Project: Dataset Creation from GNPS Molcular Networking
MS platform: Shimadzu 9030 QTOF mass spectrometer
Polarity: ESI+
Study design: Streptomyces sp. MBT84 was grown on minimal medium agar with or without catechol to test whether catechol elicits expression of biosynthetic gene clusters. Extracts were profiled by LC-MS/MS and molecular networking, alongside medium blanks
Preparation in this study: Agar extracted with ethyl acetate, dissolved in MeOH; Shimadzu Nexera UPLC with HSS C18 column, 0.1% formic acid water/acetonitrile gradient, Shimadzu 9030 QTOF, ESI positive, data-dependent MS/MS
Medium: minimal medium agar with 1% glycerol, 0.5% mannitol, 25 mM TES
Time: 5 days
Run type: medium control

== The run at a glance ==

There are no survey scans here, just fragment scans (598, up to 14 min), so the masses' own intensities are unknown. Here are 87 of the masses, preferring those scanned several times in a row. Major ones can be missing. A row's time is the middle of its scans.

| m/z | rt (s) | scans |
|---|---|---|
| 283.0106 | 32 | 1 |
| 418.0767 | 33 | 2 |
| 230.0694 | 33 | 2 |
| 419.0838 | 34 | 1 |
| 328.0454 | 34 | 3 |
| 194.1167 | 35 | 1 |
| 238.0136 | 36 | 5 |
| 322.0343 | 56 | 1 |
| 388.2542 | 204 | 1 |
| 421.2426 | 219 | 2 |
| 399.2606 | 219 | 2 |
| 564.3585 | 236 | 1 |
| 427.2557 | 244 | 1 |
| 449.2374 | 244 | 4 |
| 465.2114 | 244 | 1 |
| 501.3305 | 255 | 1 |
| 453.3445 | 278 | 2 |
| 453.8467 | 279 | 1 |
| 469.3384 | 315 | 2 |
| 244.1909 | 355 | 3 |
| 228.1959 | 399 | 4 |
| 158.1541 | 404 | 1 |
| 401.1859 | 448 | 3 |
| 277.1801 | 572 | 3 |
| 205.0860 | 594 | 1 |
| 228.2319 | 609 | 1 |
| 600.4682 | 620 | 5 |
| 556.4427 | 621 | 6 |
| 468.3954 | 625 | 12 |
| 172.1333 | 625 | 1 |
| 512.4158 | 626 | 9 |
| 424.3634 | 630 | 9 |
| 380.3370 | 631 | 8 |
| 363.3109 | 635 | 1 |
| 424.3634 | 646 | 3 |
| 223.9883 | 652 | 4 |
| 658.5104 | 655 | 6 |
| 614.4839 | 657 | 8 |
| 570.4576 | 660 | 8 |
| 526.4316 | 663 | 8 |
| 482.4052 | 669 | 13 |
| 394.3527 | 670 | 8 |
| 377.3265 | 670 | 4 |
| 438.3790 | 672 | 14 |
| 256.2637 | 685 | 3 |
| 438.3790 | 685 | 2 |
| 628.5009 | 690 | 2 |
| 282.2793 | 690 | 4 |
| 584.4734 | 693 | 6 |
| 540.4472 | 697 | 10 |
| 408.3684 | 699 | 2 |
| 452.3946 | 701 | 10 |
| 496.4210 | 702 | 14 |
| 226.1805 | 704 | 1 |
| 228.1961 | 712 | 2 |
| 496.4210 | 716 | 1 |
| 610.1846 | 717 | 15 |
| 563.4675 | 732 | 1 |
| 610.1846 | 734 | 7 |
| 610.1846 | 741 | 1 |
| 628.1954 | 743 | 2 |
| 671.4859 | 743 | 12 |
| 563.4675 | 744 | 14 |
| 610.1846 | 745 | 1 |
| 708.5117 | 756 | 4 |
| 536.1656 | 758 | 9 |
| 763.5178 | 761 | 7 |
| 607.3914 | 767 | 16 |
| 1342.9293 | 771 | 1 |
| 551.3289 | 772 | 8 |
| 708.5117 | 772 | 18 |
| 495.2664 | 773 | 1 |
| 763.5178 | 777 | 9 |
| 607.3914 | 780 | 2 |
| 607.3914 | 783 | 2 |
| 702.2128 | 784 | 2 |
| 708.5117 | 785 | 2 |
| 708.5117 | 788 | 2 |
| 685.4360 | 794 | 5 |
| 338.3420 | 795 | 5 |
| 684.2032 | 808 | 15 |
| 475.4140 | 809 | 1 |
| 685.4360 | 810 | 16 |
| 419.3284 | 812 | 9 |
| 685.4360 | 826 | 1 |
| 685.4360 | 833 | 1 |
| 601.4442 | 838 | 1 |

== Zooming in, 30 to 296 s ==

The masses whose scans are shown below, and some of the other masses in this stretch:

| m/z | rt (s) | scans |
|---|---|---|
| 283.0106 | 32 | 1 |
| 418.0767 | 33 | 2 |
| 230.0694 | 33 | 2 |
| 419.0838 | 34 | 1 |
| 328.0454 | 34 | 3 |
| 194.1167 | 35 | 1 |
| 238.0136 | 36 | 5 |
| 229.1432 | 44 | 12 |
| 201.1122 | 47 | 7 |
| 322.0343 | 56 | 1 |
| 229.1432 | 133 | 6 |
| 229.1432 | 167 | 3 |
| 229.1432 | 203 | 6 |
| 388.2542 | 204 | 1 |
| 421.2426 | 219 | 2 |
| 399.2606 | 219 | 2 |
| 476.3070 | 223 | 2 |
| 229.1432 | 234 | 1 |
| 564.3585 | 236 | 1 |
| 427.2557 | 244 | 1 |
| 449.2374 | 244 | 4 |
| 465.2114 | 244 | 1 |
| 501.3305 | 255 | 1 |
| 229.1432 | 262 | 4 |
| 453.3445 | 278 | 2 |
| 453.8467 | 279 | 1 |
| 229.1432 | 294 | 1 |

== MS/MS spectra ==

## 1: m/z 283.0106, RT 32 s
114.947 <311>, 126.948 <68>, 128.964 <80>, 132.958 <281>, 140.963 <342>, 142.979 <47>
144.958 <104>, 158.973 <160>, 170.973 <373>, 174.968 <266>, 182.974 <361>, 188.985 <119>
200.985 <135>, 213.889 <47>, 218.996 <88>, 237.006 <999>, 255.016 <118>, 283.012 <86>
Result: Likely inorganic or metal-containing ion. Estimated probability 0.80.

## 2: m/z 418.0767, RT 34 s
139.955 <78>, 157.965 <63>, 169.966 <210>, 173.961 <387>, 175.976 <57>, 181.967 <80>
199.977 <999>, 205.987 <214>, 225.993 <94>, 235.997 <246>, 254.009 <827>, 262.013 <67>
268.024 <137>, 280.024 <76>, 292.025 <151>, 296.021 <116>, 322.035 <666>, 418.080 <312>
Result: Reads as iron adduct ion (FeC12H26O12+). Estimated probability 0.80.

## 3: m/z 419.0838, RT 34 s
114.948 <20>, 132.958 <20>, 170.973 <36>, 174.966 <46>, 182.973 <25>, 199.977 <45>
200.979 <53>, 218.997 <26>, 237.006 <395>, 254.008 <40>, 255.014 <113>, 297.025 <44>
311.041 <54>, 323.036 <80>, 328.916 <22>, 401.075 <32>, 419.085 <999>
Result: Candidate ion formulas, none certain: C18H19N4O4S2+, score 0.15. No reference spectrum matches.

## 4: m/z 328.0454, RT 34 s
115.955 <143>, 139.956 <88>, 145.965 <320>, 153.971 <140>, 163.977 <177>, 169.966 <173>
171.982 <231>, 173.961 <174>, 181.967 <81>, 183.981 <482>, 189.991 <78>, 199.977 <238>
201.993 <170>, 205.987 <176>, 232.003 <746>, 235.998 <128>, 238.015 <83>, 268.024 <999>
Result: Likely inorganic or metal-containing ion. Estimated probability 0.80.

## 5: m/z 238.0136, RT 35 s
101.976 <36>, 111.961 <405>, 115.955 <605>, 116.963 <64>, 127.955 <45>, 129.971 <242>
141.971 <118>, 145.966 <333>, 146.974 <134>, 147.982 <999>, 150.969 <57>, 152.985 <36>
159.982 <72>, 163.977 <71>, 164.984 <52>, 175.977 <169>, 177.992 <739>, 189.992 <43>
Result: Likely inorganic or metal-containing ion. Estimated probability 0.80.

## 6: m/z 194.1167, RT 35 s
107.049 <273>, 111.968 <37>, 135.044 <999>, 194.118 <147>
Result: Composition C11H16NO2+; not identified further. A better scan would help confirm this. Estimated probability 0.96.
Peak assignments:
m/z 194.118 precursor
m/z 135.044 C8H7O2+ (C3H9N lost)
m/z 107.049 C7H7O+ (C4H9NO lost)

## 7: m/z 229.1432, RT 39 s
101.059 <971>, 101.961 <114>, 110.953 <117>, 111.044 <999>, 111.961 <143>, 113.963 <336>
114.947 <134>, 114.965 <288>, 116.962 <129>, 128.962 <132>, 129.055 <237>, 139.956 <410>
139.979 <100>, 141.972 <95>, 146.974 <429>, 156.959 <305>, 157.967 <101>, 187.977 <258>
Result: Composition C12H21O4+; not identified further. A better scan would help confirm this. Some main peaks are unassigned, so the spectrum may be mixed.

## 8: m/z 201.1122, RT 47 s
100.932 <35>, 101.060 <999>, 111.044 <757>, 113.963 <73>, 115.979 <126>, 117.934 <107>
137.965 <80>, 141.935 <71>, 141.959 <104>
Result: Composition C10H17O4+; not identified further. A better scan would help confirm this. Estimated probability 0.97.
Peak assignments:
m/z 111.044 C6H7O2+ (C4H10O2 lost)
m/z 101.060 C5H9O2+ (C5H8O2 lost)

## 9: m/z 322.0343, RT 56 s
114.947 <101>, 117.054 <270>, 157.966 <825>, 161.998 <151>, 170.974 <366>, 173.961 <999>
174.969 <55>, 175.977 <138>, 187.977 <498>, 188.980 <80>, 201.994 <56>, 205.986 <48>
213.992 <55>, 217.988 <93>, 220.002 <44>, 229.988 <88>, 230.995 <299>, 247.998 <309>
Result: Likely inorganic or metal-containing ion. Estimated probability 0.80.

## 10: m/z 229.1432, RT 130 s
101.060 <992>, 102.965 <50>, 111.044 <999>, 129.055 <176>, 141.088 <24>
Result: Likely formula C12H20O4 ([M+H]+, ion C12H21O4+). Estimated probability 0.75.
Chance of each structure for C12H20O4 [M+H]+:
1,8-dioxacyclotetradecane-2,7-dione, O=C1CCCCC(=O)OCCCCCCO1 0.36
C=CCCCCOC(=O)CCCCC(=O)O (in silico) 0.06
6-cyclohexyloxy-6-oxohexanoic acid, O=C(O)CCCCC(=O)OC1CCCCC1 0.03
other 0.55
Peak assignments:
m/z 129.055 C6H9O3+ (C6H12O lost)
m/z 111.044 C6H7O2+ (C6H14O2 lost)
m/z 101.060 C5H9O2+ (C7H12O2 lost)

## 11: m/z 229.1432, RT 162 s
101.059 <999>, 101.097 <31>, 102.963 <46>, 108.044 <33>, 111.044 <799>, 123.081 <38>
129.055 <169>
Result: Likely formula C12H20O4 ([M+H]+, ion C12H21O4+). Estimated probability 0.75.
Chance of each structure for C12H20O4 [M+H]+:
1,8-dioxacyclotetradecane-2,7-dione, O=C1CCCCC(=O)OCCCCCCO1 0.36
C=CCCCCOC(=O)CCCCC(=O)O (in silico) 0.06
6-cyclohexyloxy-6-oxohexanoic acid, O=C(O)CCCCC(=O)OC1CCCCC1 0.03
other 0.55
Peak assignments:
m/z 129.055 C6H9O3+ (C6H12O lost)
m/z 111.044 C6H7O2+ (C6H14O2 lost)
m/z 101.059 C5H9O2+ (C7H12O2 lost)

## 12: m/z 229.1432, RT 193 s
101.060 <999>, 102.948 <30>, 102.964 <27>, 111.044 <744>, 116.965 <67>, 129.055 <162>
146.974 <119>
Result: Likely formula C12H20O4 ([M+H]+, ion C12H21O4+). Estimated probability 0.75.
Chance of each structure for C12H20O4 [M+H]+:
1,8-dioxacyclotetradecane-2,7-dione, O=C1CCCCC(=O)OCCCCCCO1 0.36
C=CCCCCOC(=O)CCCCC(=O)O (in silico) 0.06
6-cyclohexyloxy-6-oxohexanoic acid, O=C(O)CCCCC(=O)OC1CCCCC1 0.03
other 0.55
Peak assignments:
m/z 129.055 C6H9O3+ (C6H12O lost)
m/z 111.044 C6H7O2+ (C6H14O2 lost)
m/z 101.060 C5H9O2+ (C7H12O2 lost)

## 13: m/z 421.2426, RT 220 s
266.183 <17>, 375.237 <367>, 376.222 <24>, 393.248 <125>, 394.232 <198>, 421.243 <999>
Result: Likely formula C19H34N4O5 ([M+Na]+, ion C19H34N4NaO5+). Another ion of the same compound would help confirm this. Estimated probability 0.83.
Peak assignments:
m/z 421.243 precursor
m/z 394.232 C18H33N3NaO5+ (HCN lost)
m/z 393.248 C18H34N4NaO4+ (CO lost)
m/z 376.222 C18H31N3NaO4+ (CH3NO lost)
m/z 375.237 C18H32N4NaO3+ (CH2O2 lost)
m/z 266.183 C12H25N3NaO2+ (C7H9NO3 lost)

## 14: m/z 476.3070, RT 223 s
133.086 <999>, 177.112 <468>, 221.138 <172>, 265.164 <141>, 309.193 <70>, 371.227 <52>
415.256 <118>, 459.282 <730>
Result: Likely decaethylene glycol, OCCOCCOCCOCCOCCOCCOCCOCCOCCOCCO (C20H42O11, [M+NH4]+). Estimated probability 0.85. Likely class: Organooxygen compounds.
Chance of each structure for C20H42O11 [M+NH4]+:
decaethylene glycol, OCCOCCOCCOCCOCCOCCOCCOCCOCCOCCO 0.85
other 0.15
Peak assignments:
m/z 371.227 C16H35O9+ (*OCCOCCOCCOCCOCCOCCOCCOCCO)
m/z 221.138 C10H21O5+ (*CCOCCOCCOCCOCCO)
m/z 177.112 C8H17O4+ (*CCOCCOCCOCCO)
m/z 133.086 C6H13O3+ (*CCOCCOCCO)

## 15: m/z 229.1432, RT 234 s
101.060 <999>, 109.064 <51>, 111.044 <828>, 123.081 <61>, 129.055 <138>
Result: Likely formula C12H20O4 ([M+H]+, ion C12H21O4+). Estimated probability 0.75.
Chance of each structure for C12H20O4 [M+H]+:
1,8-dioxacyclotetradecane-2,7-dione, O=C1CCCCC(=O)OCCCCCCO1 0.36
C=CCCCCOC(=O)CCCCC(=O)O (in silico) 0.06
6-cyclohexyloxy-6-oxohexanoic acid, O=C(O)CCCCC(=O)OC1CCCCC1 0.03
other 0.55
Peak assignments:
m/z 129.055 C6H9O3+ (C6H12O lost)
m/z 123.081 C8H11O+ (C4H10O3 lost)
m/z 111.044 C6H7O2+ (C6H14O2 lost)
m/z 109.064 C7H9O+ (C5H12O3 lost)
m/z 101.060 C5H9O2+ (C7H12O2 lost)

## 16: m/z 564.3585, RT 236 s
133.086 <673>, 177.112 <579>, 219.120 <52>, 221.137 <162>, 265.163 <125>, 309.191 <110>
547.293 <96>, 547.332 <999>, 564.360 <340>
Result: Likely dodecaethylene glycol, OCCOCCOCCOCCOCCOCCOCCOCCOCCOCCOCCOCCO (C24H50O13, [M+NH4]+). Estimated probability 0.78. Likely class: Organooxygen compounds.
Chance of each structure for C24H50O13 [M+NH4]+:
dodecaethylene glycol, OCCOCCOCCOCCOCCOCCOCCOCCOCCOCCOCCOCCO 0.78
other 0.22
Peak assignments:
m/z 564.360 precursor
m/z 547.332 C24H51O13+ (NH3 lost)
m/z 309.191 C14H29O7+ (*CCOCCOCCOCCOCCOCCOCCO)
m/z 177.112 C8H17O4+ (*CCOCCOCCOCCO)
m/z 133.086 C6H13O3+ (*CCOCCOCCO)

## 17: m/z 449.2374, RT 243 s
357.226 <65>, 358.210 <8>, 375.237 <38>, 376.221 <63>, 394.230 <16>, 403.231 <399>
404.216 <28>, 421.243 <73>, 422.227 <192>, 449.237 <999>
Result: Precursor loses HCN to 422.227, CO to 421.243, CH2O2 to 403.231. Candidate ion formulas, none certain: C20H34N4NaO6+, score 0.16. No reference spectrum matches.

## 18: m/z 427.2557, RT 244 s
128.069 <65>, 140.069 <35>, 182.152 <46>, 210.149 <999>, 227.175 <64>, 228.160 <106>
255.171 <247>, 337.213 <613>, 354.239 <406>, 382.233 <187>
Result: Precursor loses CH3NO to 382.233. Candidate ion formulas, none certain: C20H35N4O6+, score 0.11. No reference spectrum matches.

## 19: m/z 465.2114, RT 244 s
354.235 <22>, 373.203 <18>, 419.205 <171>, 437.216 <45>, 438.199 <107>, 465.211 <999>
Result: Precursor loses HCN to 438.199, CO to 437.216, CH2O2 to 419.205. No confident formula. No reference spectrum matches.

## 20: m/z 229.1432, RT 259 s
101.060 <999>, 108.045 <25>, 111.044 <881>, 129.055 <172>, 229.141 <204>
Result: Likely formula C12H20O4 ([M+H]+, ion C12H21O4+). Estimated probability 0.75.
Chance of each structure for C12H20O4 [M+H]+:
1,8-dioxacyclotetradecane-2,7-dione, O=C1CCCCC(=O)OCCCCCCO1 0.36
C=CCCCCOC(=O)CCCCC(=O)O (in silico) 0.06
6-cyclohexyloxy-6-oxohexanoic acid, O=C(O)CCCCC(=O)OC1CCCCC1 0.03
other 0.55
Peak assignments:
m/z 229.141 precursor
m/z 129.055 C6H9O3+ (C6H12O lost)
m/z 111.044 C6H7O2+ (C6H14O2 lost)
m/z 101.060 C5H9O2+ (C7H12O2 lost)

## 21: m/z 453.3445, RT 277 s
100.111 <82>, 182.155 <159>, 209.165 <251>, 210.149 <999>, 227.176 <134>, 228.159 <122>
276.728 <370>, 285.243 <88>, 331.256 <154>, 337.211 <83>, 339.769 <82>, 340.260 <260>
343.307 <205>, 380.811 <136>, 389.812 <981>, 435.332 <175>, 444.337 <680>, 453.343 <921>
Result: Likely formula C24H44N4O4 ([M+H]+, ion C24H45N4O4+).

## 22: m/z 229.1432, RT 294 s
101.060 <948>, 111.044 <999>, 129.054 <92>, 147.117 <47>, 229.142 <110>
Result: Likely formula C12H20O4 ([M+H]+, ion C12H21O4+). Estimated probability 0.75.
Chance of each structure for C12H20O4 [M+H]+:
1,8-dioxacyclotetradecane-2,7-dione, O=C1CCCCC(=O)OCCCCCCO1 0.36
C=CCCCCOC(=O)CCCCC(=O)O (in silico) 0.06
6-cyclohexyloxy-6-oxohexanoic acid, O=C(O)CCCCC(=O)OC1CCCCC1 0.03
other 0.55
Peak assignments:
m/z 229.142 precursor
m/z 147.117 C11H15+
m/z 129.054 C6H9O3+ (C6H12O lost)
m/z 111.044 C6H7O2+ (C6H14O2 lost)
m/z 101.060 C5H9O2+ (C7H12O2 lost)

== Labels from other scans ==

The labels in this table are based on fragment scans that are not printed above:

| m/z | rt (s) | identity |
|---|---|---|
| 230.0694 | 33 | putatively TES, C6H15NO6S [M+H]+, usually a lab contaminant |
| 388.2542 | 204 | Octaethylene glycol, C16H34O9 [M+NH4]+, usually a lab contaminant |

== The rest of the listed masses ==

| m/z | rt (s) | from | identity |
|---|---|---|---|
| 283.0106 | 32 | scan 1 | probably an inorganic or metal-containing ion |
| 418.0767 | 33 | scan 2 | probably an iron adduct ion |
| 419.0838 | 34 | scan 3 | not assigned |
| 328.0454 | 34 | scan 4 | probably an inorganic or metal-containing ion |
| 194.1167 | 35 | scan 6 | probably C11H16NO2+ |
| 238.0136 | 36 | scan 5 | probably an inorganic or metal-containing ion |
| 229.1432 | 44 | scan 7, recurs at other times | probably C12H21O4+ (the spectrum may be mixed) (perhaps background, or a peak's tail) |
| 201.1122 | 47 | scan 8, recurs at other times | probably C10H17O4+ (perhaps background, or a peak's tail) |
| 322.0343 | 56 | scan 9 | probably an inorganic or metal-containing ion |
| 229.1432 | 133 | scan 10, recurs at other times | probably C12H20O4 [M+H]+ (perhaps background, or a peak's tail) |
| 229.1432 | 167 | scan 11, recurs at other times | probably C12H20O4 [M+H]+ (perhaps background, or a peak's tail) |
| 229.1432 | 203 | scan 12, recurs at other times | probably C12H20O4 [M+H]+ (perhaps background, or a peak's tail) |
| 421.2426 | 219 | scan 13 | probably C19H34N4O5 [M+Na]+ |
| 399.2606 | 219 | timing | probably [M+H]+ of the molecule that gives 421.2426 (C19H34N4O5) |
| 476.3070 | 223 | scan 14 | likely decaethylene glycol, C20H42O11 [M+NH4]+, usually a lab contaminant |
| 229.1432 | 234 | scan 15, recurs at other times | probably C12H20O4 [M+H]+ (perhaps background, or a peak's tail) |
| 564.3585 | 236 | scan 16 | likely dodecaethylene glycol, C24H50O13 [M+NH4]+, usually a lab contaminant |
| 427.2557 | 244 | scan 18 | not assigned |
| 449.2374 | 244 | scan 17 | not assigned |
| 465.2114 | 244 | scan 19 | not assigned |
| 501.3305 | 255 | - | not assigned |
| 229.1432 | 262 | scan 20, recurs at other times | probably C12H20O4 [M+H]+ (perhaps background, or a peak's tail) |
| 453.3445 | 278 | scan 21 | probably C24H44N4O4 [M+H]+ |
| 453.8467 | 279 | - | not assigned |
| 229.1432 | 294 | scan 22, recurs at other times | probably C12H20O4 [M+H]+ (perhaps background, or a peak's tail) |

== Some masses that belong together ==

- At 219 s, 2 masses probably come from one molecule, C19H34N4O5: 421.2426 [M+Na]+ and 399.2606 [M+H]+.